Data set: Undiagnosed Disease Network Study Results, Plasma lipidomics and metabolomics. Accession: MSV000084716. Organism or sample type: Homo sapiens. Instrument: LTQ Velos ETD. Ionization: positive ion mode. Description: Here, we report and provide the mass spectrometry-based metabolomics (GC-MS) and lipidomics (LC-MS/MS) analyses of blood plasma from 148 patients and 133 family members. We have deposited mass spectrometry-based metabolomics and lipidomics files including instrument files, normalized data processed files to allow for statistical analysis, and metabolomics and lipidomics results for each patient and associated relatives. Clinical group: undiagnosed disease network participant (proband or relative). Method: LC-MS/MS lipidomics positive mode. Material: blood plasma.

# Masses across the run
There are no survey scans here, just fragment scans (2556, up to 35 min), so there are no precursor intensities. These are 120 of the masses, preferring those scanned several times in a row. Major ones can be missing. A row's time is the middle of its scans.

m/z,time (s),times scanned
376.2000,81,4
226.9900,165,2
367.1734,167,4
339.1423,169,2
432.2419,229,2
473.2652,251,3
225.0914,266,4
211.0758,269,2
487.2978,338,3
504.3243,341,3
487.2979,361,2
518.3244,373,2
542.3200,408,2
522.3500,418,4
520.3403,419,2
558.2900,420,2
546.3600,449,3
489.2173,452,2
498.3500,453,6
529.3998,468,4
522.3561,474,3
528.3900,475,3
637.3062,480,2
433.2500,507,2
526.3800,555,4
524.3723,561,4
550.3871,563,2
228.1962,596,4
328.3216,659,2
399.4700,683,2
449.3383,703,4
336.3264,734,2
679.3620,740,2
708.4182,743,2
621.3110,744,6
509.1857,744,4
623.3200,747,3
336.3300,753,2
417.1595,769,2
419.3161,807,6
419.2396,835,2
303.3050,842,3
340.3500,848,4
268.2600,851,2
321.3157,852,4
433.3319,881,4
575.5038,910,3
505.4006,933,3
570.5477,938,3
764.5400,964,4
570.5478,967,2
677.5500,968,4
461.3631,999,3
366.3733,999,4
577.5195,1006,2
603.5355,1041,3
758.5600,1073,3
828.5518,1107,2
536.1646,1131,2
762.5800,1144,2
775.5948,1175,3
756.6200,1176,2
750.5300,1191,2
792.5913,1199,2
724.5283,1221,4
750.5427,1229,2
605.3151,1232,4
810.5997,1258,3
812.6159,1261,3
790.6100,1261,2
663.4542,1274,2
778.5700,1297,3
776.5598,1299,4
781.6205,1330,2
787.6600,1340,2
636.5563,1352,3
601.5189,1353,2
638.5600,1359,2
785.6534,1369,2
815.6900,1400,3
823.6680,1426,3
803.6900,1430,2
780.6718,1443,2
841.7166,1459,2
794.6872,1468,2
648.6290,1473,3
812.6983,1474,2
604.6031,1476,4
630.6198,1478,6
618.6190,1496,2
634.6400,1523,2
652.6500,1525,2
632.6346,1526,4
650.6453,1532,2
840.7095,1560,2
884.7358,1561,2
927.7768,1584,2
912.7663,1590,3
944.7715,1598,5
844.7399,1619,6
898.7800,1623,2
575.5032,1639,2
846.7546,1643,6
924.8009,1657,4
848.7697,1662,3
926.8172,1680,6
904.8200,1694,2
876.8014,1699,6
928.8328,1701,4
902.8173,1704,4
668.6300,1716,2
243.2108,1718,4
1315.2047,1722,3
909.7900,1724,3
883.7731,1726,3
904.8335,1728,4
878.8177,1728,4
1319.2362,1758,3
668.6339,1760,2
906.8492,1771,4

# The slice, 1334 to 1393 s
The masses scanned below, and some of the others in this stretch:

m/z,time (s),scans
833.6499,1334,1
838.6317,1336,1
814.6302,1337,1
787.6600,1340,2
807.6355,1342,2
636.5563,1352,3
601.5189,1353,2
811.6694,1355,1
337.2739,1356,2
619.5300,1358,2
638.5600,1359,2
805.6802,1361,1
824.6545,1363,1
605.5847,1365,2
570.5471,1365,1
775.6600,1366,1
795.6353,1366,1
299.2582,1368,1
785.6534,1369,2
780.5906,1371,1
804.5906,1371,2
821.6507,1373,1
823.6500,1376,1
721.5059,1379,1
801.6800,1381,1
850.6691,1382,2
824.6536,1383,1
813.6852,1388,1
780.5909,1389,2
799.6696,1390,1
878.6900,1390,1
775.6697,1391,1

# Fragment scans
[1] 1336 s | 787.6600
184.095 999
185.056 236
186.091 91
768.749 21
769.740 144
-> Ion formula probably C45H90N2O6P+. The selected precursor is its M+2 isotope peak.

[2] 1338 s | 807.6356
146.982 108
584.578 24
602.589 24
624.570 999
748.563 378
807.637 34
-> Mass differences fit C3H9N to 748.563. Tentatively the lipid SM 40:2;O2 (C45H89N2O6P, [M+Na]+). Estimated probability 0.51.

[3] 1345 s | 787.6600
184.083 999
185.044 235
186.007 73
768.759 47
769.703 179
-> Ion formula probably C45H90N2O6P+. The selected precursor is its M+2 isotope peak.

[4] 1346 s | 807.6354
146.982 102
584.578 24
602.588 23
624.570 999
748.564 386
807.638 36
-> Mass differences fit C3H9N to 748.564. Tentatively the lipid SM 40:2;O2 (C45H89N2O6P, [M+Na]+). Estimated probability 0.51.

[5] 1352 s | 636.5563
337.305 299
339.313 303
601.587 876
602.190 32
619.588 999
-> Reads as inorganic or metal-containing ion. Estimated probability 0.80.

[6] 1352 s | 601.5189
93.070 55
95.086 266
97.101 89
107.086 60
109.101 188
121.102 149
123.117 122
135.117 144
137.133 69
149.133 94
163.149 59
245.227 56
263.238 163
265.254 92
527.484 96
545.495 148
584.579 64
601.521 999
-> Ion formula probably C39H69O4+. Estimated probability 0.85.

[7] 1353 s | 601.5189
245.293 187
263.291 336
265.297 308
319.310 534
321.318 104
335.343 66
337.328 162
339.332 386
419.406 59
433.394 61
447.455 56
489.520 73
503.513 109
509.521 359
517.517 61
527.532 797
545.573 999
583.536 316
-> Ion formula probably C39H69O4+.

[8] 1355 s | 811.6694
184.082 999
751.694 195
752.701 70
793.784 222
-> Ion formula probably C47H92N2O6P+. A better scan would help confirm this.

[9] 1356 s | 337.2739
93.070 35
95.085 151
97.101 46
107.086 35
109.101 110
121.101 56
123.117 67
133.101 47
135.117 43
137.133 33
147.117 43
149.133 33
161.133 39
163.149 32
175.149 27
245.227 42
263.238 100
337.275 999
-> Tentatively the lipid MG 18:2 (C21H38O4, [M+H-H2O]+). Estimated probability 0.65.

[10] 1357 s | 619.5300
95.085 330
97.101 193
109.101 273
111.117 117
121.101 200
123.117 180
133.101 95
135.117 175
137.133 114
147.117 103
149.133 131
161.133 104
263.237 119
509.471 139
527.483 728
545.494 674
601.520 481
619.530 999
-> Mass differences fit H2O to 601.520. Ion C39H71O5+, likely [M+H]+ of C39H70O5; structure open. Estimated probability 0.85.

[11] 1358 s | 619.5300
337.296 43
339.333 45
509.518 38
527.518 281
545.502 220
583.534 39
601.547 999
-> Ion formula probably C39H71O5+. This ion alone may not settle the call. Much of the strong signal is not assigned to this ion.

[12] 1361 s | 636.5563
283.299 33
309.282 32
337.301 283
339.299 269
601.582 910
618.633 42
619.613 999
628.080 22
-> Reads as inorganic or metal-containing ion. Estimated probability 0.80.

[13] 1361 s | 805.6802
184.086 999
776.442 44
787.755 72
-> Ion formula probably C45H94N2O7P+. A better scan would help confirm this. Estimated probability 0.73.

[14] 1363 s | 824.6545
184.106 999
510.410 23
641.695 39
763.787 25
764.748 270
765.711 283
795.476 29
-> Ion formula probably C48H91NO7P+. Much of the strong signal is not assigned to this ion.

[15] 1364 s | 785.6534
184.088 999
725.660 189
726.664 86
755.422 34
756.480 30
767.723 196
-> Ion C45H90N2O6P+, likely [M+H]+ of C45H89N2O6P; structure open. A better scan would help confirm this. Estimated probability 0.85.

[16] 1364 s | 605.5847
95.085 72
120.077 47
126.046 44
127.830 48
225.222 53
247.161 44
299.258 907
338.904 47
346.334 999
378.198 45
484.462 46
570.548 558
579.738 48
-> Mass differences fit H2O + NH3 to 570.548. Fragments with one fitting formula: 95.085 C7H11+.

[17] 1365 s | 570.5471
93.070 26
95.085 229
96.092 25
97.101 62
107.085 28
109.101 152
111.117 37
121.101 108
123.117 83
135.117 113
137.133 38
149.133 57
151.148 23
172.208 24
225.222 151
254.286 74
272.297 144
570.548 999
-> Ion formula probably C35H72NO4+. A better scan would help confirm this. Estimated probability 0.76.

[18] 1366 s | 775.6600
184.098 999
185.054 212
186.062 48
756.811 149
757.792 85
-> Tentatively the lipid PE-Cer 42:1;O2 (C44H89N2O6P, [M+H]+). The selected precursor is its M+2 isotope peak. Estimated probability 0.58.

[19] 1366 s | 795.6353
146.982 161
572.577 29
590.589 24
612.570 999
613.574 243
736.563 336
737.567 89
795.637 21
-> Mass differences fit C3H9N to 736.563. Ion C44H89N2NaO6P+, likely [M+Na]+ of C44H89N2O6P; structure open. Estimated probability 0.78. Likely class: Sphingolipids.

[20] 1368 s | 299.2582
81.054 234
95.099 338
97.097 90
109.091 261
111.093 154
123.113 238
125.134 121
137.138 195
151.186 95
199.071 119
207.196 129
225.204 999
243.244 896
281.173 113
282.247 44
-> Ion formula probably C18H35O3+. A better scan would help confirm this.

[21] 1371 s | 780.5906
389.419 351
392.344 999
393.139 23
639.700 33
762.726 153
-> Ion formula probably C45H83NO7P+. Estimated probability 0.74. Likely class: Glycerophospholipids.

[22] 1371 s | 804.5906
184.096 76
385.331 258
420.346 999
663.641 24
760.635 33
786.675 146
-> The ion is C47H83NO7P+. A better scan would help confirm this.

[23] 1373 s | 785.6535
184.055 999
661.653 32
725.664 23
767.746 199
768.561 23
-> Ion formula probably C45H90N2O6P+. A better scan would help confirm this. Much of the strong signal is not assigned to this ion.

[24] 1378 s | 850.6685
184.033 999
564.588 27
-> Ion formula probably C50H93NO7P+.

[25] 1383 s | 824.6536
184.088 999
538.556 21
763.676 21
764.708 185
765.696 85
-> Ion formula probably C48H91NO7P+. A better scan would help confirm this. Estimated probability 0.79.

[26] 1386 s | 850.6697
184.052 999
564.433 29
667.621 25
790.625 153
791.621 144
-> Ion formula probably C50H93NO7P+. A better scan would help confirm this. Estimated probability 0.70.

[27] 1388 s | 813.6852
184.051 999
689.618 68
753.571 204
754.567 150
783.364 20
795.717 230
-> Tentatively the lipid SM 42:2;O2 (C47H93N2O6P, [M+H]+). Estimated probability 0.55.

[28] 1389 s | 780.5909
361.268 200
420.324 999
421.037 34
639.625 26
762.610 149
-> Ion formula probably C45H83NO7P+. Estimated probability 0.83. Likely class: Glycerophospholipids.

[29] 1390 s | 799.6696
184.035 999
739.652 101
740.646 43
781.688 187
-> Mass differences fit C2H4O2 to 739.652. Ion formula probably C46H92N2O6P+. A better scan would help confirm this. Much of the strong signal is not assigned to this ion.

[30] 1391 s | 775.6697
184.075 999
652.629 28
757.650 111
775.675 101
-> Lipid: SM 39:0;O2 (C44H91N2O6P, [M+H]+).

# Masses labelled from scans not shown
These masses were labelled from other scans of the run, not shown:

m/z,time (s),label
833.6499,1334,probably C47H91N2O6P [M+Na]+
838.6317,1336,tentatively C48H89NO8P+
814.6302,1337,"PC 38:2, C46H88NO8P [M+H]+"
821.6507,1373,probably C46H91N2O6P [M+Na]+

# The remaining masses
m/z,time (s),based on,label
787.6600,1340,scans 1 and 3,perhaps an isotope peak of C45H90N2O6P+
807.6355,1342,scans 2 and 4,"tentatively SM 40:2;O2, C45H89N2O6P [M+Na]+"
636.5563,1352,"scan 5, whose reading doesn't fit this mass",unknown
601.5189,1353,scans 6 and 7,tentatively C39H69O4+
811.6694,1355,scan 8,tentatively C47H92N2O6P+
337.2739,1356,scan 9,"tentatively MG 18:2, C21H38O4 [M+H-H2O]+"
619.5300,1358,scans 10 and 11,probably C39H70O5 [M+H]+
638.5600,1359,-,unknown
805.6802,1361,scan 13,tentatively C45H94N2O7P+
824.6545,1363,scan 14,tentatively C48H91NO7P+ (the spectrum may be mixed)
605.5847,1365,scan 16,unknown
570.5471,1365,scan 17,tentatively C35H72NO4+
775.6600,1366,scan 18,perhaps an isotope peak of C44H90N2O6P+
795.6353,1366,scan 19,probably C44H89N2O6P [M+Na]+
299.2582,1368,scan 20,tentatively C18H35O3+
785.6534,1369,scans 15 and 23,probably C45H89N2O6P [M+H]+
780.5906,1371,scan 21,tentatively C45H83NO7P+
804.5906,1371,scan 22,probably C47H83NO7P+
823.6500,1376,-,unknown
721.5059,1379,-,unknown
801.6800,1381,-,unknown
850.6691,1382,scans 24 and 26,tentatively C50H93NO7P+
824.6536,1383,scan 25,tentatively C48H91NO7P+
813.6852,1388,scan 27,"tentatively SM 42:2;O2, C47H93N2O6P [M+H]+"
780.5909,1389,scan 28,tentatively C45H83NO7P+
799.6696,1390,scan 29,tentatively C46H92N2O6P+ (the spectrum may be mixed)
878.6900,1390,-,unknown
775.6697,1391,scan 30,"SM 39:0;O2, C44H91N2O6P [M+H]+"